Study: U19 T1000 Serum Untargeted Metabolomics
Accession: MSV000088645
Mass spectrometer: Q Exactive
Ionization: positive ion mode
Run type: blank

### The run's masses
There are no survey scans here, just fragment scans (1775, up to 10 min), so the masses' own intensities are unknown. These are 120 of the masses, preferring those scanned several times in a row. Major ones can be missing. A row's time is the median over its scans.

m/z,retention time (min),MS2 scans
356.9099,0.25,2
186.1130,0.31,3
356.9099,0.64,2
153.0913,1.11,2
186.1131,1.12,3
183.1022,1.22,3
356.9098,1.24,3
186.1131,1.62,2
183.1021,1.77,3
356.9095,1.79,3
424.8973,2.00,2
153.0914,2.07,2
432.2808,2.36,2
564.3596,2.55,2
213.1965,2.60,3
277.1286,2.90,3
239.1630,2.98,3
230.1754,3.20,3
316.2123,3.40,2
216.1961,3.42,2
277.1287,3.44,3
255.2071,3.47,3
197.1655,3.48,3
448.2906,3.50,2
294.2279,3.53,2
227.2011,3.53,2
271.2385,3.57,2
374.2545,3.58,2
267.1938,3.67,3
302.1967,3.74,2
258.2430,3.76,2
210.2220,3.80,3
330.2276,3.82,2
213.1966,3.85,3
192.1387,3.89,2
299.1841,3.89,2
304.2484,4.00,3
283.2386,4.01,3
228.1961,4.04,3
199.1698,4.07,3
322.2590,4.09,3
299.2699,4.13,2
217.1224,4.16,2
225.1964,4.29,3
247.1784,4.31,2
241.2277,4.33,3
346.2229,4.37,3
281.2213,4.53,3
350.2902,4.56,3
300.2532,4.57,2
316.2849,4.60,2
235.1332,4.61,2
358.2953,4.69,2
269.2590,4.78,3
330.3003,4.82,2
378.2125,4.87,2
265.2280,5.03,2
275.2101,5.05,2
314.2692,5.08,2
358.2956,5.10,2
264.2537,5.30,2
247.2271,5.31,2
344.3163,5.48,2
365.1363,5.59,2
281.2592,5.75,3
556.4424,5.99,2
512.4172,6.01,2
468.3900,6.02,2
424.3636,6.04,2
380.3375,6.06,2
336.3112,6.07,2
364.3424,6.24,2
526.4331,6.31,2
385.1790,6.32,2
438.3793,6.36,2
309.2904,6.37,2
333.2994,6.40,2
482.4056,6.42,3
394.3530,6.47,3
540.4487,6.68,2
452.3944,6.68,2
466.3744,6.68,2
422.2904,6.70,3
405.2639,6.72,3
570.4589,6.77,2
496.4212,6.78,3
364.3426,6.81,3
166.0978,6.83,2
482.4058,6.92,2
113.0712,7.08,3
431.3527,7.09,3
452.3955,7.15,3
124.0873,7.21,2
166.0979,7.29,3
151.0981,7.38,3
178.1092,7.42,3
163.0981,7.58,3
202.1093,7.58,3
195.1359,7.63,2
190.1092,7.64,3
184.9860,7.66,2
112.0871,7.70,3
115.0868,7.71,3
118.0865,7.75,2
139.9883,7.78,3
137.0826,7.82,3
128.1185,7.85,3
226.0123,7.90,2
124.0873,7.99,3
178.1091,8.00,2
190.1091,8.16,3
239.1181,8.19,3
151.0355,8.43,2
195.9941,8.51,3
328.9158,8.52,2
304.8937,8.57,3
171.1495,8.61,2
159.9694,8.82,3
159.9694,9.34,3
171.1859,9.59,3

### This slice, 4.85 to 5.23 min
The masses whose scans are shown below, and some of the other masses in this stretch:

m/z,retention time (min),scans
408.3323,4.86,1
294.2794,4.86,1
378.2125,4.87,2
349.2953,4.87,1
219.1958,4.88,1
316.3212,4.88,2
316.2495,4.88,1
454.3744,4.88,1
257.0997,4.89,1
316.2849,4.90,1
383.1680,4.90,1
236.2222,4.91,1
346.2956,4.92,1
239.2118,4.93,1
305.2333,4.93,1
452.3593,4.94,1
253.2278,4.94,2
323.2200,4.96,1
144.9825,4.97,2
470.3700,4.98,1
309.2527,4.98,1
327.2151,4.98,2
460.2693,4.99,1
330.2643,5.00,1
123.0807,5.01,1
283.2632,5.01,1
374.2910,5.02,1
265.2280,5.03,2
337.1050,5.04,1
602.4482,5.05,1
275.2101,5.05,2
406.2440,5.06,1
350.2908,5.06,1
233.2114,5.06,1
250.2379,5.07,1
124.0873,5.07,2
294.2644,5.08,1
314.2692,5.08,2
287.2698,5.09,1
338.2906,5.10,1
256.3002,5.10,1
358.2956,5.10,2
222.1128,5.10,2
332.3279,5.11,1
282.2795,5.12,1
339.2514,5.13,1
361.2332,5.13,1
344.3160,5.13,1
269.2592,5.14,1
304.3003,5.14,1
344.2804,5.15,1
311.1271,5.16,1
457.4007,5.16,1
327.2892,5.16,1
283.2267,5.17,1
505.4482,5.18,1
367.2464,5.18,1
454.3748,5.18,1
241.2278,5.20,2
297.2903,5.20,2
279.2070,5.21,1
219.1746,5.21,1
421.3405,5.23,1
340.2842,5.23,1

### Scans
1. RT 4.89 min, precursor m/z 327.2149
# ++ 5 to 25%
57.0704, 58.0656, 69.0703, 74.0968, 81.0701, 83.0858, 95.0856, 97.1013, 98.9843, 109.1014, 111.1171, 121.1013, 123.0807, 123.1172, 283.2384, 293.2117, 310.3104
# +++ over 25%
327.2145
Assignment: Low-mass fragments fit 123.1172 C9H15+, 121.1013 C9H13+, 111.1171 C8H15+, 109.1014 C8H13+, 97.1013 C7H13+, 95.0856 C7H11+, 83.0858 C6H11+, 81.0701 C6H9+, 74.0968 C4H12N+, 69.0703 C5H9+, 58.0656 C3H8N+, 57.0704 C4H9+. Formula: undetermined. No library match.

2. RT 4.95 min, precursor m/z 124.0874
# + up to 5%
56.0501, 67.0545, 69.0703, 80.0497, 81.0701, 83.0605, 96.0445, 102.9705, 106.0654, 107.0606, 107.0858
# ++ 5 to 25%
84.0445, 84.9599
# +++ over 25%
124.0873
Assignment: Best ion formula, uncertain: C6H10N3+.

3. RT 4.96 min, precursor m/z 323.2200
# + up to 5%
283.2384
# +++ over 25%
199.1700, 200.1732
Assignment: Best ion formula, uncertain: C17H32NaO4+. This ion alone may not settle the call.
Peaks:
  199.1700 C12H23O2+

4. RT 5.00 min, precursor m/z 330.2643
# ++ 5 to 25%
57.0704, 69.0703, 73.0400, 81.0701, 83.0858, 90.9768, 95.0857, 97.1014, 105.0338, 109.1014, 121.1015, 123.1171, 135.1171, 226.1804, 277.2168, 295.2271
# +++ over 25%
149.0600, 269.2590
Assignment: Ion C18H36NO4+, likely [M+NH4]+ of C18H32O4; structure open.
Peaks:
  57.0704 C4H9+
  69.0703 C5H9+
  81.0701 C6H9+
  83.0858 C6H11+
  95.0857 C7H11+
  97.1014 C7H13+
  105.0338 C7H5O+
  109.1014 C8H13+
  121.1015 C9H13+
  123.1171 C9H15+
  135.1171 C10H15+
  149.0600 C9H9O2+
  226.1804 C13H24NO2+
  277.2168 C18H29O2+ (2 H2O + NH3 lost)
  295.2271 C18H31O3+ (H2O + NH3 lost)

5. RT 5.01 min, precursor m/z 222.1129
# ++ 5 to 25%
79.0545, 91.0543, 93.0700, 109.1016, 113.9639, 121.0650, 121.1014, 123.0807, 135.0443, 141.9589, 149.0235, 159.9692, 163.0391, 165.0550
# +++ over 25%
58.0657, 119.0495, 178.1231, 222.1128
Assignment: The ion is C12H16NO3+.
Peaks:
  58.0657 C3H8N+
  79.0545 C6H7+
  91.0543 C7H7+
  93.0700 C7H9+
  109.1016 C8H13+
  119.0495 C8H7O+
  121.0650 C8H9O+
  121.1014 C9H13+
  135.0443 C8H7O2+ (C4H9NO lost)
  149.0235 C8H5O3+ (C4H11N lost)
  163.0391 C9H7O3+ (C3H9N lost)
  165.0550 C9H9O3+ (C3H7N lost)
  178.1231 C11H16NO+ (CO2 lost)
  222.1128 C12H16NO3+ precursor

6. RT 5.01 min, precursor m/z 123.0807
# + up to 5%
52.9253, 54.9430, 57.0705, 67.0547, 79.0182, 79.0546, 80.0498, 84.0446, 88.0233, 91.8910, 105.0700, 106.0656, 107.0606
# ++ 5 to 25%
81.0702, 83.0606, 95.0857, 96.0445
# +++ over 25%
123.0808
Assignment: The ion is C8H11O+. Possibly formed in the source.

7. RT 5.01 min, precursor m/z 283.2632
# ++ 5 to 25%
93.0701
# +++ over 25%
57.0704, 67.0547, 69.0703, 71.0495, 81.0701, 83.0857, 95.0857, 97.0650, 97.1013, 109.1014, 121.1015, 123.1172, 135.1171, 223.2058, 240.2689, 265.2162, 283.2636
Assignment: Ion C18H35O2+, likely [M+H]+ of C18H34O2; structure open.
Peaks:
  57.0704 C4H9+
  67.0547 C5H7+
  69.0703 C5H9+
  71.0495 C4H7O+
  81.0701 C6H9+
  83.0857 C6H11+
  93.0701 C7H9+
  95.0857 C7H11+
  97.0650 C6H9O+
  97.1013 C7H13+
  109.1014 C8H13+
  121.1015 C9H13+
  123.1172 C9H15+
  135.1171 C10H15+
  223.2058 C15H27O+ (C3H8O lost)
  283.2636 C18H35O2+ precursor

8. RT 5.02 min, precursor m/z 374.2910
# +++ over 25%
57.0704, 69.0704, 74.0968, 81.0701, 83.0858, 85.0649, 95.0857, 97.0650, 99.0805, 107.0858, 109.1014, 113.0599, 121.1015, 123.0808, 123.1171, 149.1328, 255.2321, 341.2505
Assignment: Best ion formula, uncertain: C20H40NO5+.
Peaks:
  57.0704 C4H9+
  69.0704 C5H9+
  81.0701 C6H9+
  83.0858 C6H11+
  85.0649 C5H9O+
  95.0857 C7H11+
  97.0650 C6H9O+
  99.0805 C6H11O+
  107.0858 C8H11+
  109.1014 C8H13+
  113.0599 C6H9O2+
  121.1015 C9H13+
  123.1171 C9H15+
  149.1328 C11H17+
  255.2321 C16H31O2+

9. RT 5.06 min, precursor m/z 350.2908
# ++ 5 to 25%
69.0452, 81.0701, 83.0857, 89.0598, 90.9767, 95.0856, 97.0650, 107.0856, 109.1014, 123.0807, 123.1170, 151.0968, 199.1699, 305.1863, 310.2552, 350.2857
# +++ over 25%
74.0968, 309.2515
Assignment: Best ion formula, uncertain: C18H40NO5+. This spectrum alone may not be enough to confirm it.

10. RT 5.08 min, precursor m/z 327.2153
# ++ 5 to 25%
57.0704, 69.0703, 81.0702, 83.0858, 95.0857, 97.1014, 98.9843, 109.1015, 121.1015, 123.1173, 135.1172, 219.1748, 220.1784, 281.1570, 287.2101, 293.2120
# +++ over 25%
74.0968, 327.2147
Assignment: Best ion formula, uncertain: C16H32NaO5+. This ion alone may not settle the call.
Peaks:
  57.0704 C4H9+
  69.0703 C5H9+
  81.0702 C6H9+
  83.0858 C6H11+
  95.0857 C7H11+
  97.1014 C7H13+
  109.1015 C8H13+
  121.1015 C9H13+
  123.1173 C9H15+
  135.1172 C10H15+
  219.1748 C15H23O+
  327.2147 C16H32NaO5+ precursor

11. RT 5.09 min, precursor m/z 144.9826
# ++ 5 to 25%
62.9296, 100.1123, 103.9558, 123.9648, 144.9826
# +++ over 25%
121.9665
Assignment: Reads as inorganic or metal-containing ion.

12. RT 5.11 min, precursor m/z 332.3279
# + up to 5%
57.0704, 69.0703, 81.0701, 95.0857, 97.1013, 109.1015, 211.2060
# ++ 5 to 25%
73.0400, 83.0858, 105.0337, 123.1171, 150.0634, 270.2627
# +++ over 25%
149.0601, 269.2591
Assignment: Low-mass fragments fit 123.1171 C9H15+, 83.0858 C6H11+, 73.0400 C2H5N2O+. Formula: undetermined. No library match.

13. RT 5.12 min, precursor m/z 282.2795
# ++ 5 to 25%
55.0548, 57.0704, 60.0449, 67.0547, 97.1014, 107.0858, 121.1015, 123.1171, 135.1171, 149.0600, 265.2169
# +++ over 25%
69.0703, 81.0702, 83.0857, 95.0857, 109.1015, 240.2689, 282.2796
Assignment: The ion is C18H36NO+.
Peaks:
  55.0548 C4H7+
  57.0704 C4H9+
  60.0449 C2H6NO+
  67.0547 C5H7+
  69.0703 C5H9+
  81.0702 C6H9+
  83.0857 C6H11+
  95.0857 C7H11+
  97.1014 C7H13+
  107.0858 C8H11+
  109.1015 C8H13+
  121.1015 C9H13+
  123.1171 C9H15+
  135.1171 C10H15+
  240.2689 C16H34N+ (C2H2O lost)
  282.2796 C18H36NO+ precursor

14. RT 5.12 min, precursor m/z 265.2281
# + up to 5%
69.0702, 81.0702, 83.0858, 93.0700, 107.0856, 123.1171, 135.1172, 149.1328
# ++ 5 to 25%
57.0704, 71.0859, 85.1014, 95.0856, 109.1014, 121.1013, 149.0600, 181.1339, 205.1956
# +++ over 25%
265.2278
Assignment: Tentative formulas, best first: C16H29N2O+, score 0.52. Top candidate: [M+H]+ of C16H28N2O. Assuming C16H29N2O+: assigned ions: 205.1956 C15H25+, 181.1339 C10H17N2O+, 149.1328 C11H17+, 135.1172 C10H15+, 123.1171 C9H15+, 121.1013 C9H13+, 109.1014 C8H13+, 107.0856 C8H11+, 95.0856 C7H11+, 93.0700 C7H9+, 85.1014 C6H13+, 83.0858 C6H11+, 81.0702 C6H9+, 71.0859 C5H11+, 69.0702 C5H9+, 57.0704 C4H9+. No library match.

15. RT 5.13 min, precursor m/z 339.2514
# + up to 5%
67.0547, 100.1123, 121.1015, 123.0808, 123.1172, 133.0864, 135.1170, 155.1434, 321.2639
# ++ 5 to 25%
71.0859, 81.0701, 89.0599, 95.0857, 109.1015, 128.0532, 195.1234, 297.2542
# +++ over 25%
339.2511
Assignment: [M+Na]+ of C18H36O4; a weak lead is 9,10-Dihydroxystearic acid, CCCCCCCCC(O)C(O)CCCCCCCC(=O)O or something close to it. This ion alone may not settle the call.
Peaks:
  67.0547 C5H7+
  71.0859 C5H11+
  81.0701 C6H9+
  95.0857 C7H11+
  109.1015 C8H13+
  121.1015 C9H13+
  123.1172 C9H15+
  135.1170 C10H15+
  155.1434 C10H19O+
  339.2511 C18H36NaO4+ precursor

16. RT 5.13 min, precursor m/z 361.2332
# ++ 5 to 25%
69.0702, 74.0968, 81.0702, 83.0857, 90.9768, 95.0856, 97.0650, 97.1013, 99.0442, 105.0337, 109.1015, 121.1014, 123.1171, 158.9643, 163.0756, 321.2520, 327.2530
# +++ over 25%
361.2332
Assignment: Appears at about the same time as scan 15, and together they fit one molecule, C18H36O4, as [M+Na]+ there and [M+2Na-H]+ here. From this scan alone: Low-mass fragments fit 123.1171 C9H15+, 121.1014 C9H13+, 109.1015 C8H13+, 99.0442 C5H7O2+, 97.1013 C7H13+, 97.0650 C6H9O+, 95.0856 C7H11+, 83.0857 C6H11+, 81.0702 C6H9+, 74.0968 C4H12N+, 69.0702 C5H9+. Formula: undetermined. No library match.

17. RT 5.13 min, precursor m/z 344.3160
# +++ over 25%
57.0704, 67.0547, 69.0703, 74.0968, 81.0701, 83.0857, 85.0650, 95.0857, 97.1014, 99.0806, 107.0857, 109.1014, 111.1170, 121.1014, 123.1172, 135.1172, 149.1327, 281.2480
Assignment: Best ion formula, uncertain: C20H42NO3+.
Peaks:
  57.0704 C4H9+
  67.0547 C5H7+
  69.0703 C5H9+
  81.0701 C6H9+
  83.0857 C6H11+
  85.0650 C5H9O+
  95.0857 C7H11+
  97.1014 C7H13+
  99.0806 C6H11O+
  107.0857 C8H11+
  109.1014 C8H13+
  111.1170 C8H15+
  121.1014 C9H13+
  123.1172 C9H15+
  135.1172 C10H15+
  149.1327 C11H17+
  281.2480 C18H33O2+

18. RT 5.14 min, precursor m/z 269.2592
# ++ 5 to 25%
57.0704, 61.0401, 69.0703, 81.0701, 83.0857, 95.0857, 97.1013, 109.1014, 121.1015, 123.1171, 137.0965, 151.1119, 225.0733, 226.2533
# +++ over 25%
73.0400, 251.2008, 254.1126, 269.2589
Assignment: Ion C16H33N2O+, likely [M+H]+ of C16H32N2O; structure open. A better scan would help confirm this.
Peaks:
  57.0704 C4H9+
  69.0703 C5H9+
  73.0400 C2H5N2O+
  81.0701 C6H9+
  83.0857 C6H11+
  95.0857 C7H11+
  97.1013 C7H13+
  109.1014 C8H13+
  121.1015 C9H13+
  123.1171 C9H15+
  137.0965 C9H13O+
  226.2533 C15H32N+ (HNCO lost)
  269.2589 C16H33N2O+ precursor

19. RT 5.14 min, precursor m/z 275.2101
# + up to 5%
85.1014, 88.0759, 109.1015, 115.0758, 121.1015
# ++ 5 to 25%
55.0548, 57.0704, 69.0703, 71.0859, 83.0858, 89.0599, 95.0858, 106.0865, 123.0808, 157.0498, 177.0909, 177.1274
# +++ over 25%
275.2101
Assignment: Best ion formula, uncertain: C15H28N2NaO+. This ion alone may not settle the call.
Peaks:
  55.0548 C4H7+
  57.0704 C4H9+
  69.0703 C5H9+
  71.0859 C5H11+
  83.0858 C6H11+
  85.1014 C6H13+
  88.0759 C4H10NO+
  95.0858 C7H11+
  109.1015 C8H13+
  121.1015 C9H13+
  177.1274 C12H17O+
  275.2101 C15H28N2NaO+ precursor

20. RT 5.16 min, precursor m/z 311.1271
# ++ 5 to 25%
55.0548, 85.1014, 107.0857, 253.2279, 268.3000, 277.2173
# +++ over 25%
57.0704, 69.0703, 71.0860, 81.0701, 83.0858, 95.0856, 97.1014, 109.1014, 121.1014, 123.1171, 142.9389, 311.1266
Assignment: Low-mass fragments fit 123.1171 C9H15+, 121.1014 C9H13+, 109.1014 C8H13+, 107.0857 C8H11+, 97.1014 C7H13+, 95.0856 C7H11+, 85.1014 C6H13+, 83.0858 C6H11+, 81.0701 C6H9+, 71.0860 C5H11+, 69.0703 C5H9+, 57.0704 C4H9+, 55.0548 C4H7+. Formula: undetermined. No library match.

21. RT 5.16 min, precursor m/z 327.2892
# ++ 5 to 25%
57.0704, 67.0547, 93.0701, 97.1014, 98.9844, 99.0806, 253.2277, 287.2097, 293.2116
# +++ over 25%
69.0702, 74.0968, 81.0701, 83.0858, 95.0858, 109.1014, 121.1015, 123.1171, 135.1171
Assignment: The ion is C20H39O3+.
Peaks:
  57.0704 C4H9+
  67.0547 C5H7+
  69.0702 C5H9+
  81.0701 C6H9+
  83.0858 C6H11+
  93.0701 C7H9+
  95.0858 C7H11+
  97.1014 C7H13+
  99.0806 C6H11O+
  109.1014 C8H13+
  121.1015 C9H13+
  123.1171 C9H15+
  135.1171 C10H15+

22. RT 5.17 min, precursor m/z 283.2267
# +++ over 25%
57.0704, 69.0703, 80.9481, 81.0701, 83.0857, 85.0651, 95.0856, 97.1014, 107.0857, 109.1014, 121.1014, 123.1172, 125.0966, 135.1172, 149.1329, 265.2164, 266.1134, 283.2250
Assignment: Mass differences fit H2O to 265.2164. Low-mass fragments fit 149.1329 C11H17+, 135.1172 C10H15+, 125.0966 C8H13O+, 123.1172 C9H15+, 121.1014 C9H13+, 109.1014 C8H13+, 107.0857 C8H11+, 97.1014 C7H13+, 95.0856 C7H11+, 85.0651 C5H9O+, 83.0857 C6H11+, 81.0701 C6H9+, 69.0703 C5H9+, 57.0704 C4H9+. Formula: undetermined. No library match.

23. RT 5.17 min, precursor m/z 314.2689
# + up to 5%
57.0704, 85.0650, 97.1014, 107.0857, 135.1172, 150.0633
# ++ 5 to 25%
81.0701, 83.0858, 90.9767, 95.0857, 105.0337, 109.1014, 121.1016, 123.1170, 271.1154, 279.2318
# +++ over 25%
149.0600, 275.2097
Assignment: Ion C18H36NO3+, likely [M+NH4]+ of C18H32O3; structure open. Some main peaks are unassigned, so the spectrum may be mixed.

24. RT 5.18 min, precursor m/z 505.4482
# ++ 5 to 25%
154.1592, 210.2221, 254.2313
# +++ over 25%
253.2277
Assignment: The ion at 253.2277 would be the monomer if this is a proton-bound dimer. Low-mass fragments fit 154.1592 C10H20N+. Tentative formulas, best first: C30H57N4O2+, score 0.15. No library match.

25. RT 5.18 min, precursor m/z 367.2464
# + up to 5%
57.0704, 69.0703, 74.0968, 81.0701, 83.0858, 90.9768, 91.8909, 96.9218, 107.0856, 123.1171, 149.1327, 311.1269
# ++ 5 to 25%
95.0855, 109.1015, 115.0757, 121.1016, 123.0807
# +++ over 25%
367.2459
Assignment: Low-mass fragments fit 149.1327 C11H17+, 123.1171 C9H15+, 121.1016 C9H13+, 115.0757 C6H11O2+, 109.1015 C8H13+, 107.0856 C8H11+, 95.0855 C7H11+, 83.0858 C6H11+, 81.0701 C6H9+, 74.0968 C4H12N+, 69.0703 C5H9+, 57.0704 C4H9+. Formula: undetermined. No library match.

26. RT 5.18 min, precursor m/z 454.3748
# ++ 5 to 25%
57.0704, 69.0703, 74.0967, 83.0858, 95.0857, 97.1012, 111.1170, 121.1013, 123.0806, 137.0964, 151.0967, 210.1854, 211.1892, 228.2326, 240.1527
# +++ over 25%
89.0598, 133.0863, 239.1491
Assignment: The ion is C23H52NO7+.
Peaks:
  57.0704 C4H9+
  69.0703 C5H9+
  83.0858 C6H11+
  89.0598 C4H9O2+
  95.0857 C7H11+
  97.1012 C7H13+
  111.1170 C8H15+
  121.1013 C9H13+
  133.0863 C6H13O3+
  137.0964 C9H13O+
  151.0967 C6H15O4+
  210.1854 C13H24NO+
  228.2326 C14H30NO+
  239.1491 C10H23O6+

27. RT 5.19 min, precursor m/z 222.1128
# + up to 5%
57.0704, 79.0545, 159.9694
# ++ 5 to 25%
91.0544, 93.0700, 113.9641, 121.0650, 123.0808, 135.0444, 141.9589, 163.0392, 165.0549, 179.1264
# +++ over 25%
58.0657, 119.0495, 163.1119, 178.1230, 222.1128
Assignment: The ion is C12H16NO3+.
Peaks:
  57.0704 C4H9+
  58.0657 C3H8N+
  79.0545 C6H7+
  91.0544 C7H7+
  93.0700 C7H9+
  119.0495 C8H7O+
  121.0650 C8H9O+
  135.0444 C8H7O2+ (C4H9NO lost)
  163.0392 C9H7O3+ (C3H9N lost)
  163.1119 C11H15O+ (CHNO2 lost)
  165.0549 C9H9O3+ (C3H7N lost)
  178.1230 C11H16NO+ (CO2 lost)
  222.1128 C12H16NO3+ precursor

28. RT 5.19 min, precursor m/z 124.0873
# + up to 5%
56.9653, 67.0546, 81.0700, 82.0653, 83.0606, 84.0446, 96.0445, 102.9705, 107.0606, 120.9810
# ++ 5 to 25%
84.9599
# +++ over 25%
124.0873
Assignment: Best ion formula, uncertain: C6H10N3+. Possibly formed in the source.

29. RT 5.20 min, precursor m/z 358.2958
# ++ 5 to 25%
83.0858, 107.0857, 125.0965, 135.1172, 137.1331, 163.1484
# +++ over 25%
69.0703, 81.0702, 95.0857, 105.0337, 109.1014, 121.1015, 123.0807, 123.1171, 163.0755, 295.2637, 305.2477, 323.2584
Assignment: The ion is C20H40NO4+.
Peaks:
  69.0703 C5H9+
  81.0702 C6H9+
  83.0858 C6H11+
  95.0857 C7H11+
  105.0337 C7H5O+
  107.0857 C8H11+
  109.1014 C8H13+
  121.1015 C9H13+
  123.1171 C9H15+
  125.0965 C8H13O+
  135.1172 C10H15+
  137.1331 C10H17+
  163.0755 C10H11O2+
  163.1484 C12H19+
  295.2637 C19H35O2+ (CH5NO2 lost)
  305.2477 C20H33O2+ (2 H2O + NH3 lost)
  323.2584 C20H35O3+ (H2O + NH3 lost)

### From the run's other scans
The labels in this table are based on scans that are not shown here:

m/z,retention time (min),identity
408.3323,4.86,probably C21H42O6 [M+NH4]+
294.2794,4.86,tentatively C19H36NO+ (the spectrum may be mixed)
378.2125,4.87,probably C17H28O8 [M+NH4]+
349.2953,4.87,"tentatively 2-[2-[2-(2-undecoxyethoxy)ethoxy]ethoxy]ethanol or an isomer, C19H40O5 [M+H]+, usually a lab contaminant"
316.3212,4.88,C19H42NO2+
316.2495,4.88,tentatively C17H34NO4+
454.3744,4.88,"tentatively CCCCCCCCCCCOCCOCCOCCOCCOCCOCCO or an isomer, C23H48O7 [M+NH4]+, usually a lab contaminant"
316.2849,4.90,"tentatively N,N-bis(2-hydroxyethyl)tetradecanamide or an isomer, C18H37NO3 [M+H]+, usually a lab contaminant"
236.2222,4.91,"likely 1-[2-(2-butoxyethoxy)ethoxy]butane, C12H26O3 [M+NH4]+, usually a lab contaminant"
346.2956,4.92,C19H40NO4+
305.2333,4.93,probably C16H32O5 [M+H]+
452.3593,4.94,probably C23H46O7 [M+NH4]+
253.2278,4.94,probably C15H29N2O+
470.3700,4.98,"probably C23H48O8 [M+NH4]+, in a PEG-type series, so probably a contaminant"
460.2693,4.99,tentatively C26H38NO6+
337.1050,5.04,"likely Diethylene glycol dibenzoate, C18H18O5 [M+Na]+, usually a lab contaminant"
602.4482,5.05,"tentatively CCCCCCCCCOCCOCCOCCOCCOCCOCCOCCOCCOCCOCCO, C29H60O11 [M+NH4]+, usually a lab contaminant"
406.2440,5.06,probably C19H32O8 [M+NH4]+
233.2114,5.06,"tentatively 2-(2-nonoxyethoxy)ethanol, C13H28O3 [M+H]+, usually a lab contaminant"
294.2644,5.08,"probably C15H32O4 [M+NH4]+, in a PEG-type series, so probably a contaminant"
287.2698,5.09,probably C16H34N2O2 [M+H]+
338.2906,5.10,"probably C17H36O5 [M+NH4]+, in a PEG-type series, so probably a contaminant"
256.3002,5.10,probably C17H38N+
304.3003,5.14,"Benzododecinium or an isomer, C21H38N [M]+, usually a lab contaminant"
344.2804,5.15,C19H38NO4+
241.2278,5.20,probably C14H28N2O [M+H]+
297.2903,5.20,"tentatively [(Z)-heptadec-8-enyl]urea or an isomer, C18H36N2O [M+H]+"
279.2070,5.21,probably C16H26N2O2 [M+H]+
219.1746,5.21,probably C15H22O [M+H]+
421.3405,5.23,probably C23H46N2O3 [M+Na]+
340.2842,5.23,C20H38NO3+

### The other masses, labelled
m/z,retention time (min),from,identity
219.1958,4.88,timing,"probably [M+H]+ of the molecule that gives 236.2222 (likely 1-[2-(2-butoxyethoxy)ethoxy]butane), usually a lab contaminant"
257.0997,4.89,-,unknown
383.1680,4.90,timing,probably [M+Na]+ of the molecule that gives 378.2125 (C17H28O8)
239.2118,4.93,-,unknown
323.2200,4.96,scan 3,tentatively C17H32NaO4+
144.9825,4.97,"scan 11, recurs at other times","probably an inorganic or metal-containing ion (perhaps background, or a peak's tail)"
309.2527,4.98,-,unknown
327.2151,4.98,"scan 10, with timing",probably [M+Na]+ of the molecule that gives 305.2333 (C16H32O5)
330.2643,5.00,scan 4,probably C18H32O4 [M+NH4]+
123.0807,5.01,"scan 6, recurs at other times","probably C8H11O+ (perhaps background, or a peak's tail)"
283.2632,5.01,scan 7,probably C18H34O2 [M+H]+
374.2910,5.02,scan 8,tentatively C20H40NO5+
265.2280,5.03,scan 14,unknown
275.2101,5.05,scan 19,tentatively C15H28N2NaO+
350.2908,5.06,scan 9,tentatively C18H40NO5+
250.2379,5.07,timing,"probably [M+NH4]+ of the molecule that gives 233.2114 (tentatively 2-(2-nonoxyethoxy)ethanol), usually a lab contaminant"
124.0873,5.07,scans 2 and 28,tentatively C6H10N3+
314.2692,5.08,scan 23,probably C18H32O3 [M+NH4]+ (the spectrum may be mixed)
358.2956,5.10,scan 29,C20H40NO4+
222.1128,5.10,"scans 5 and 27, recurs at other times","C12H16NO3+ (perhaps background, or a peak's tail)"
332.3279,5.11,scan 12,unknown
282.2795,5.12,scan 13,C18H36NO+
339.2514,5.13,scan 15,"tentatively 9,10-Dihydroxystearic acid or an isomer, C18H36O4 [M+Na]+"
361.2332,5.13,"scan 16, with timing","probably [M+2Na-H]+ of the molecule that gives 339.2514 (tentatively 9,10-Dihydroxystearic acid or an isomer)"
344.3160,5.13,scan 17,tentatively C20H42NO3+
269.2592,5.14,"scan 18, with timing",probably [M+H-H2O]+ of the molecule that gives 287.2698 (C16H34N2O2)
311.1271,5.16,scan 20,unknown
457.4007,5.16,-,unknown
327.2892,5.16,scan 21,C20H39O3+
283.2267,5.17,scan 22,unknown
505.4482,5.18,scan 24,unknown
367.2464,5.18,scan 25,unknown
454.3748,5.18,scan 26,C23H52NO7+

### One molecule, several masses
- At 4.87 min, 2 masses probably come from one molecule, C17H28O8: 378.2125 [M+NH4]+ and 383.1680 [M+Na]+.
- At 4.91 min, 2 masses probably come from one molecule, likely 1-[2-(2-butoxyethoxy)ethoxy]butane (C12H26O3), usually a lab contaminant: 236.2222 [M+NH4]+ and 219.1958 [M+H]+.
- At 4.93 min, 2 masses probably come from one molecule, C16H32O5: 305.2333 [M+H]+ and 327.2151 [M+Na]+.
- At 5.06 min, 2 masses probably come from one molecule, tentatively 2-(2-nonoxyethoxy)ethanol (C13H28O3), usually a lab contaminant: 233.2114 [M+H]+ and 250.2379 [M+NH4]+.
- At 5.09 min, 2 masses probably come from one molecule, C16H34N2O2: 287.2698 [M+H]+ and 269.2592 [M+H-H2O]+.
- At 5.13 min, 2 masses probably come from one molecule, tentatively 9,10-Dihydroxystearic acid or an isomer (C18H36O4): 339.2514 [M+Na]+ and 361.2332 [M+2Na-H]+.